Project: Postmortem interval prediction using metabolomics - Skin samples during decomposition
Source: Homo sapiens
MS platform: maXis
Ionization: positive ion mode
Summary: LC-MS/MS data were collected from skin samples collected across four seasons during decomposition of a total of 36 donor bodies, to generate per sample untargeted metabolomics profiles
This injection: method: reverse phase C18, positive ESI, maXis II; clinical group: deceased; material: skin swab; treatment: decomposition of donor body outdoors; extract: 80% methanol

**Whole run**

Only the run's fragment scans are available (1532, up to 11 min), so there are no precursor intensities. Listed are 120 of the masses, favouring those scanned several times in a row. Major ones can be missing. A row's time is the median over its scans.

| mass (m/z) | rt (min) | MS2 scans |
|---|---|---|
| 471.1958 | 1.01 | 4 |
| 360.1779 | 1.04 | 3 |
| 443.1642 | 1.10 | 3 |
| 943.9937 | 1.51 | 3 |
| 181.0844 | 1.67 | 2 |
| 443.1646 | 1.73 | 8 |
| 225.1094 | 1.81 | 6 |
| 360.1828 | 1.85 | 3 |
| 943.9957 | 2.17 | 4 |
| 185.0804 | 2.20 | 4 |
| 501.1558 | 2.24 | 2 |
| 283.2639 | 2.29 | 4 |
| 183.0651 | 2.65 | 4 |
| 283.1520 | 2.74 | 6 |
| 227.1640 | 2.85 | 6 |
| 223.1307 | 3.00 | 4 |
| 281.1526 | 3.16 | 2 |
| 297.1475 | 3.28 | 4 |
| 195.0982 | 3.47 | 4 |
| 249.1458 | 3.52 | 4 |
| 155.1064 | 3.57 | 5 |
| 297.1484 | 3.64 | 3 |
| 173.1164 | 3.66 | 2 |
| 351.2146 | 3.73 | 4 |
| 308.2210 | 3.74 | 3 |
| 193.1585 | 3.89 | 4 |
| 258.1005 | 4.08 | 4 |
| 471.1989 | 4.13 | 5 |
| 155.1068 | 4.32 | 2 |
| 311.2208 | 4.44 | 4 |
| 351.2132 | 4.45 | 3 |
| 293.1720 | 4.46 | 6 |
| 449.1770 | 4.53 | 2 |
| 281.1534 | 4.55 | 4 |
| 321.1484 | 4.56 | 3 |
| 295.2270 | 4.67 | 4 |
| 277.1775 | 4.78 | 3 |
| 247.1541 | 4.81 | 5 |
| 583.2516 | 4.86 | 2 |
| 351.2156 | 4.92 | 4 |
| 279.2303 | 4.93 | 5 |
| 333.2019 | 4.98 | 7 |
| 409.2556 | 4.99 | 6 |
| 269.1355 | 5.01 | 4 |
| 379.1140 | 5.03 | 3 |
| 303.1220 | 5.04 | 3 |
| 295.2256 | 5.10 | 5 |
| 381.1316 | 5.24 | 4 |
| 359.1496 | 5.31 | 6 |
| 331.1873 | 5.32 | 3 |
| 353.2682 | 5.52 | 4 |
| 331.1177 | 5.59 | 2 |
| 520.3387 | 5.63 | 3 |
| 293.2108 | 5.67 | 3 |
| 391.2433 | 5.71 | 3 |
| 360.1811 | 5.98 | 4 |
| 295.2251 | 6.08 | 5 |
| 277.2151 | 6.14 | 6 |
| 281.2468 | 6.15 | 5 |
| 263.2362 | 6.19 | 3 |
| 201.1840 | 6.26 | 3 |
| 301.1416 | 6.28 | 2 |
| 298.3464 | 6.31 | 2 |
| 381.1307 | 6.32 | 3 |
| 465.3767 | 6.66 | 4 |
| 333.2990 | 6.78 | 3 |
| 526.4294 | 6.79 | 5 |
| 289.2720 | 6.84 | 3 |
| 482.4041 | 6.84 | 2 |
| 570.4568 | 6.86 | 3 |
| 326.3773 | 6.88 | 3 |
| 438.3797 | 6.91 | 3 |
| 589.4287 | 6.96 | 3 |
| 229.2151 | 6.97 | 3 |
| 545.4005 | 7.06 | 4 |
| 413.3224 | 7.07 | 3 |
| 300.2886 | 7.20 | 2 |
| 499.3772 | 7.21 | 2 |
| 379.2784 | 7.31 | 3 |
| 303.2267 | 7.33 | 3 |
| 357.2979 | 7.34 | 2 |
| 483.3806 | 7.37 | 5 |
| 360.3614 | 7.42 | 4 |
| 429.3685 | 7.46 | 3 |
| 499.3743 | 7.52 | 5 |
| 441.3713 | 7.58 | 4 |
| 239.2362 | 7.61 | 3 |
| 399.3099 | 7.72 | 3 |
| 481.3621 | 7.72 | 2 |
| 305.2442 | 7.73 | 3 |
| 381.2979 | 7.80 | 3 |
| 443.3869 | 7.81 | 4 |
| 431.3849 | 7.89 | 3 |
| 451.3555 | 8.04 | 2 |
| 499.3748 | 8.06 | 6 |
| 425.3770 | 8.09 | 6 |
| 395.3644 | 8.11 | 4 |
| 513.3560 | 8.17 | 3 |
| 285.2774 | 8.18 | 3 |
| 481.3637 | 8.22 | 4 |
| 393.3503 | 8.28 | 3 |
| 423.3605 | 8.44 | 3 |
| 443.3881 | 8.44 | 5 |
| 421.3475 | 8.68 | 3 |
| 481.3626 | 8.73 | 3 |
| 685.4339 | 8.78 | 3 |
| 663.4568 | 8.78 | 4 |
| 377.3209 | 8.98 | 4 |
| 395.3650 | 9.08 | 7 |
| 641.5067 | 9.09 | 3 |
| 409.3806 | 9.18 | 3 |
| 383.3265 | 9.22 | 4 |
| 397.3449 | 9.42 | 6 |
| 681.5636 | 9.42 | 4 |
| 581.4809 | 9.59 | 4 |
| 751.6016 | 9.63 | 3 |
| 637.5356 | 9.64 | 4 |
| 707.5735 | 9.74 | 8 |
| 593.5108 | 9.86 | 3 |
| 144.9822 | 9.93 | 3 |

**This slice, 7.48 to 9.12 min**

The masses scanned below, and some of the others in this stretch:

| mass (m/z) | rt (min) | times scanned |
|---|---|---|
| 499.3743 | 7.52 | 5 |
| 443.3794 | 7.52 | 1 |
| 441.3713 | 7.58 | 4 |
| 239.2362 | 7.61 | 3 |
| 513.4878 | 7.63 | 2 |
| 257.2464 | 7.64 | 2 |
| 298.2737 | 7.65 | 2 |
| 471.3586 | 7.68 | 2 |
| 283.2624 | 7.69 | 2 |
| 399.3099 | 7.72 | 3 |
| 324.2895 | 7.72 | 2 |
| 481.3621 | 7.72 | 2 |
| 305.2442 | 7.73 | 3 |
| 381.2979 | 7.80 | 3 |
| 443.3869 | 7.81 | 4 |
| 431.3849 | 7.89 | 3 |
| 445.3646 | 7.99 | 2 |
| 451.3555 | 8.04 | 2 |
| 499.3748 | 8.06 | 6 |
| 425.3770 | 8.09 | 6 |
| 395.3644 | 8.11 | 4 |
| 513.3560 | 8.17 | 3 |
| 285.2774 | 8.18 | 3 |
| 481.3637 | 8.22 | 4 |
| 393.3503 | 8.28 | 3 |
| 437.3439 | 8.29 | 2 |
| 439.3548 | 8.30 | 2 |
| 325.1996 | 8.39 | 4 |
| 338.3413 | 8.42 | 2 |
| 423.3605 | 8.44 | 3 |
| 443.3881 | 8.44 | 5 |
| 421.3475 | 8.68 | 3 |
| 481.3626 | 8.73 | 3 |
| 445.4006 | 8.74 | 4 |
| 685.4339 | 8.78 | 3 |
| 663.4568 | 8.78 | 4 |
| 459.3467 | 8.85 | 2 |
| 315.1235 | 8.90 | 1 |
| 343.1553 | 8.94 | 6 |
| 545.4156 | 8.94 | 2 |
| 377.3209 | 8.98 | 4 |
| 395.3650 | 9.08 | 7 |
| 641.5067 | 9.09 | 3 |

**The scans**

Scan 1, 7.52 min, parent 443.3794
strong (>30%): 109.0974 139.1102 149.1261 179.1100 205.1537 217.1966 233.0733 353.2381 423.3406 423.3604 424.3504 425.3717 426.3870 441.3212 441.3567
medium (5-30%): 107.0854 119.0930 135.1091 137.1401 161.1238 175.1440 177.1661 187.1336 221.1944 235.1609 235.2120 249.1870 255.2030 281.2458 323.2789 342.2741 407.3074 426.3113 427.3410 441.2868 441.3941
Mass differences fit H2O to 425.3717.

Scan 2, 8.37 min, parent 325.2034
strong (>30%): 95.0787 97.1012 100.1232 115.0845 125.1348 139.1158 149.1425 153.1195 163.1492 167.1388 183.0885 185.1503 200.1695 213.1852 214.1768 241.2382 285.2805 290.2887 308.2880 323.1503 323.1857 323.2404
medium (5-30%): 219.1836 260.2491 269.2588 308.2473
Mass differences fit C6H10O5 to 163.1492. Low-mass fragments fit 163.1492 C12H19+, 97.1012 C7H13+.

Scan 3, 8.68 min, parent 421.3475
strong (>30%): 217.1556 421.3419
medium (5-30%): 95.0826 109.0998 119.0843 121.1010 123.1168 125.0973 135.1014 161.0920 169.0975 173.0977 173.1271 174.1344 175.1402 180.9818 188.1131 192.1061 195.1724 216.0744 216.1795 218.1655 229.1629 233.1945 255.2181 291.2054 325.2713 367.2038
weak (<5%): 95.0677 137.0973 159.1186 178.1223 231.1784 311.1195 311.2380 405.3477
Ion formula C30H45O+; adduct and structure open. A better scan would help confirm this.

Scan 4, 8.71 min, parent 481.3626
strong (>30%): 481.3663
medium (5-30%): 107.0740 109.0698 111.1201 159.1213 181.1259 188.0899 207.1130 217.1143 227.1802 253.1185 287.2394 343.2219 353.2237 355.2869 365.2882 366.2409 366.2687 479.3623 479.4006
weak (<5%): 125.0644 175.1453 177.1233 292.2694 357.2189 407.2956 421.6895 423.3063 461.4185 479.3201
Formula candidates: C27H49N2O5+ 0.14.

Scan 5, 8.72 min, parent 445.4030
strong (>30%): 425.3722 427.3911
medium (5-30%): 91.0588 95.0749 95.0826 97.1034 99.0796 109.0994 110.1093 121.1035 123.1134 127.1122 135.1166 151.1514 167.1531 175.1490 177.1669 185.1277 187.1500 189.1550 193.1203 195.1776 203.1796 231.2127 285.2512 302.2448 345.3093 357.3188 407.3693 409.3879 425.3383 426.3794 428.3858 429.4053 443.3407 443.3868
Probably FA 30:4, C30H52O2, as [M+H]+.

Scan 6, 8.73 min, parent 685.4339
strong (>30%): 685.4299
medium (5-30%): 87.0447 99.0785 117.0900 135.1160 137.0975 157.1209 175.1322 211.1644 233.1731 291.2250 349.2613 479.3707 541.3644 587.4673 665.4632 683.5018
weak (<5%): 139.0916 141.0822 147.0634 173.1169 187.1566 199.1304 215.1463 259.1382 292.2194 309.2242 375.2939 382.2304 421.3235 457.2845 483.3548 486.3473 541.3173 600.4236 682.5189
Ion formula probably C42H63NaO4P+. This ion alone may not settle the call.

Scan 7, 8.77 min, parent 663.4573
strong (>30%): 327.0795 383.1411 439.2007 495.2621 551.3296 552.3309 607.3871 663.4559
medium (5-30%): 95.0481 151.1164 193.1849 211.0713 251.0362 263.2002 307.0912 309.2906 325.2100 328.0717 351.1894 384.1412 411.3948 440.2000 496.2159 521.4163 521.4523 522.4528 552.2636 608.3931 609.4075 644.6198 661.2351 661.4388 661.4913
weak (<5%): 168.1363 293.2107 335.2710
[M+H]+ of C42H63O4P, probably Tris(2,4-di-tert-butylphenyl)phosphate, CC(C)(C)c1ccc(OP(=O)(Oc2ccc(C(C)(C)C)cc2C(C)(C)C)Oc2ccc(C(C)(C)C)cc2C(C)(C)C)c(C(C)(C)C)c1. (p = 0.80). Class: Organic phosphoric acids and derivatives.
Ranked candidates for C42H63O4P [M+H]+:
- Tris(2,4-di-tert-butylphenyl)phosphate, CC(C)(C)c1ccc(OP(=O)(Oc2ccc(C(C)(C)C)cc2C(C)(C)C)Oc2ccc(C(C)(C)C)cc2C(C)(C)C)c(C(C)(C)C)c1 0.80
- not listed 0.20
Annotated peaks:
- 95.0481: C6H7O+
- 383.1411: C22H24O4P+
- 411.3948: C30H51+
- 439.2007: C26H32O4P+
- 495.2621: C30H40O4P+
- 551.3296: C34H48O4P+
- 607.3871: C38H56O4P+
- 609.4075: C38H58O4P+
- 663.4559: C42H64O4P+ (precursor)

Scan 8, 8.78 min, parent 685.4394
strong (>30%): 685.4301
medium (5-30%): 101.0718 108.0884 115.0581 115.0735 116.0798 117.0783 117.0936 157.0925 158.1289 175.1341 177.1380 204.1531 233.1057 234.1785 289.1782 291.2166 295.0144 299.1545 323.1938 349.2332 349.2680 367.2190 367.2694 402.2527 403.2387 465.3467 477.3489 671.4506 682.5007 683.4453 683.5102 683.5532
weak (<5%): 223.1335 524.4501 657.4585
Elutes with scan 7, and together they fit one molecule, C42H63O4P, as [M+H]+ there and [M+Na]+ here. The ion is then C42H63NaO4P+.

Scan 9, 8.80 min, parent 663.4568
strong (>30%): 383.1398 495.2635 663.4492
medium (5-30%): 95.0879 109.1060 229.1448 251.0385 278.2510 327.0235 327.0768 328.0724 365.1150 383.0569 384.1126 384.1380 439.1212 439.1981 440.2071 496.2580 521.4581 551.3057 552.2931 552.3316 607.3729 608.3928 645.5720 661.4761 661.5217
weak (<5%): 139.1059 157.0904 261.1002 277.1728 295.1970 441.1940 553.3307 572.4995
Ion formula C42H64O4P+; adduct and structure open. A better scan would help confirm this.

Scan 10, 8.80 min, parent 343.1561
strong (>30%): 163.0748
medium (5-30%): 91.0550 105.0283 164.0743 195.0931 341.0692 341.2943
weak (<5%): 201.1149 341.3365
[M+H]+ of C20H22O5, probably Di(propylene glycol) dibenzoate, CC(COCC(C)OC(=O)c1ccccc1)OC(=O)c1ccccc1. A better scan would help confirm this. (p = 0.73).
Ranked candidates for C20H22O5 [M+H]+:
- Di(propylene glycol) dibenzoate, CC(COCC(C)OC(=O)c1ccccc1)OC(=O)c1ccccc1 0.73
- 2-(2-benzoyloxypropoxy)propyl benzoate, CC(COC(=O)c1ccccc1)OCC(C)OC(=O)c1ccccc1 0.04
- not listed 0.23
Annotated peaks:
- 91.0550: C7H7+
- 163.0748: C10H11O2+ from *CC(C)OC(=O)c1ccccc1

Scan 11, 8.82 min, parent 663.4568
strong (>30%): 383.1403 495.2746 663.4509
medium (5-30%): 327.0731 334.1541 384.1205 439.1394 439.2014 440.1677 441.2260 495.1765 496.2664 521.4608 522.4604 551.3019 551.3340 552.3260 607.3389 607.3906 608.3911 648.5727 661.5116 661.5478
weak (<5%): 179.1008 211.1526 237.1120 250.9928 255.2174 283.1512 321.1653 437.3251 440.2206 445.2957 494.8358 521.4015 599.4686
C42H64O4P+; most likely C42H63O4P as [M+H]+. No structure assigned.

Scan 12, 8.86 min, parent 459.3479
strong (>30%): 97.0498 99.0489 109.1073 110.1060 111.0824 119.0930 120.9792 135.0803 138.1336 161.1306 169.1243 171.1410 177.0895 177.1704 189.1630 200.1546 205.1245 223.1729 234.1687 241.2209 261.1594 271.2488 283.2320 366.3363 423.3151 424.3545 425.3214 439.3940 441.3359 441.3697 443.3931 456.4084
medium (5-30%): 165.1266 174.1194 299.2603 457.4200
Mass differences fit H2O to 441.3359. Low-mass fragments fit 169.1243 C10H17O2+.

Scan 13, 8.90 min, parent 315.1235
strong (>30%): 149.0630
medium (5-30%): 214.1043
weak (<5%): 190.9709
Ion formula probably C18H19O5+. A better scan would help confirm this. Some main peaks are unassigned, so the spectrum may be mixed.

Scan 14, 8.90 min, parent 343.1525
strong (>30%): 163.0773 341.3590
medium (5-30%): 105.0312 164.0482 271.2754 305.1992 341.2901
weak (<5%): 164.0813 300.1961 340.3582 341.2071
Ion formula C20H23O5+; adduct and structure open. Some main peaks are unassigned, so the spectrum may be mixed.

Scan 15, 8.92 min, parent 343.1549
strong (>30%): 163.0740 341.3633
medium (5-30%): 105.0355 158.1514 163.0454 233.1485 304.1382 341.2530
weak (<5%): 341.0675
Ion formula C20H23O5+; adduct and structure open. Some main peaks are unassigned, so the spectrum may be mixed.

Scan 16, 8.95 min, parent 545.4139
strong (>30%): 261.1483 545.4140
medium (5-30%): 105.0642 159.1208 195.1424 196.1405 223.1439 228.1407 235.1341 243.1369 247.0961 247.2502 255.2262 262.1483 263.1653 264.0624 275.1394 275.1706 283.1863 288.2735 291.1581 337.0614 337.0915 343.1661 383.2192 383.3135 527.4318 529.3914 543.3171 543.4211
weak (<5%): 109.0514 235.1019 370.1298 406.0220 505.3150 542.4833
Ion formula probably C32H58NaO5+. This ion alone may not settle the call.

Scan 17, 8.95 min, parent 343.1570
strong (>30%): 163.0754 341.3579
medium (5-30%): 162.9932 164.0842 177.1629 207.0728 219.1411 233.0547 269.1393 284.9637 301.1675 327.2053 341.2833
Ion formula C20H23O5+; adduct and structure open. A better scan would help confirm this. Some main peaks are unassigned, so the spectrum may be mixed.

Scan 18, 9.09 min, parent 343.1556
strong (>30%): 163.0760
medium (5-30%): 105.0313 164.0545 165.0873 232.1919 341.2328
[M+H]+ of C20H22O5, probably Di(propylene glycol) dibenzoate, CC(COCC(C)OC(=O)c1ccccc1)OC(=O)c1ccccc1. (p = 0.82).
Ranked candidates for C20H22O5 [M+H]+:
- Di(propylene glycol) dibenzoate, CC(COCC(C)OC(=O)c1ccccc1)OC(=O)c1ccccc1 0.82
- not listed 0.18
Annotated peaks:
- 163.0760: C10H11O2+ from *CC(C)OC(=O)c1ccccc1

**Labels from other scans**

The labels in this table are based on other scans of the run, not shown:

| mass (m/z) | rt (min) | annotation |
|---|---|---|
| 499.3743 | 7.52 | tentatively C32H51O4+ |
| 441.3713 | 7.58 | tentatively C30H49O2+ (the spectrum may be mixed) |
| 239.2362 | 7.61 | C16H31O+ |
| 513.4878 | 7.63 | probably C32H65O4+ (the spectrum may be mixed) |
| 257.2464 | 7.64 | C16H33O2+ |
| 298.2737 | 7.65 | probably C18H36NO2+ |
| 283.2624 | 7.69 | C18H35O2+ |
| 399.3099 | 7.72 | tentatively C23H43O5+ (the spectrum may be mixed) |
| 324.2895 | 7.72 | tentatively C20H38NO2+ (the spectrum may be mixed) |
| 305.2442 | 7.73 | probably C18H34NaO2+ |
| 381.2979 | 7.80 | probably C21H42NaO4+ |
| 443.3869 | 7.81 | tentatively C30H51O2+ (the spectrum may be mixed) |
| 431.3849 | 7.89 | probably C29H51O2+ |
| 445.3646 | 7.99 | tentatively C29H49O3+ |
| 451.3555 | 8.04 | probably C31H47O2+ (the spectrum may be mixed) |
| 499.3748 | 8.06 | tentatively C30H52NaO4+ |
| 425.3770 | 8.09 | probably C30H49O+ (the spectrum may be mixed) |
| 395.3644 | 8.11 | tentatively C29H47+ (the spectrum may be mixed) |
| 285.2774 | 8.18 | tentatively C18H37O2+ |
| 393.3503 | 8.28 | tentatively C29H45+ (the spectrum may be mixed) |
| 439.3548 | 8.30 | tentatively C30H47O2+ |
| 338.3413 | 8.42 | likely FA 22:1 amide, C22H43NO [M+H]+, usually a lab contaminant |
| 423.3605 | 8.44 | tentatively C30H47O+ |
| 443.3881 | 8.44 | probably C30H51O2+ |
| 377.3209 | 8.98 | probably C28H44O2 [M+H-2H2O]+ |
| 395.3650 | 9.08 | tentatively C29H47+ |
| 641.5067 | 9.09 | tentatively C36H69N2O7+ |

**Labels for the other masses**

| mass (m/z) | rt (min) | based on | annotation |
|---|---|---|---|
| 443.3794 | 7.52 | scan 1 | no label |
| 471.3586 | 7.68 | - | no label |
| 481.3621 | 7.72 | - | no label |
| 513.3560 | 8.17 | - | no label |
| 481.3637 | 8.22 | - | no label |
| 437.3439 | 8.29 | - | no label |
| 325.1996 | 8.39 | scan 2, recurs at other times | no label (perhaps background, or a peak's tail) |
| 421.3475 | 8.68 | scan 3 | probably C30H45O+ |
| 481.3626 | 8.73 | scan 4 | no label |
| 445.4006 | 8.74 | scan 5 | likely FA 30:4, C30H52O2 [M+H]+ |
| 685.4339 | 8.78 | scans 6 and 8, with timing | probably [M+Na]+ of the molecule that gives 663.4568 (likely Tris(2,4-di-tert-butylphenyl)phosphate), usually a lab contaminant |
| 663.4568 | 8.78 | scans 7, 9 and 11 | likely Tris(2,4-di-tert-butylphenyl)phosphate, C42H63O4P [M+H]+, usually a lab contaminant |
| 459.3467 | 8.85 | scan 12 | no label |
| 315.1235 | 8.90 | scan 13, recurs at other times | tentatively C18H19O5+ (the spectrum may be mixed) (perhaps background, or a peak's tail) |
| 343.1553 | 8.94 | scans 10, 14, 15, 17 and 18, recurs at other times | likely Di(propylene glycol) dibenzoate, C20H22O5 [M+H]+, usually a lab contaminant (perhaps background, or a peak's tail) |
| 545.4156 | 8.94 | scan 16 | tentatively C32H58NaO5+ |

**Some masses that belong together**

- At 8.78 min, 2 masses probably come from one molecule, likely Tris(2,4-di-tert-butylphenyl)phosphate (C42H63O4P), usually a lab contaminant: 663.4568 [M+H]+ and 685.4339 [M+Na]+.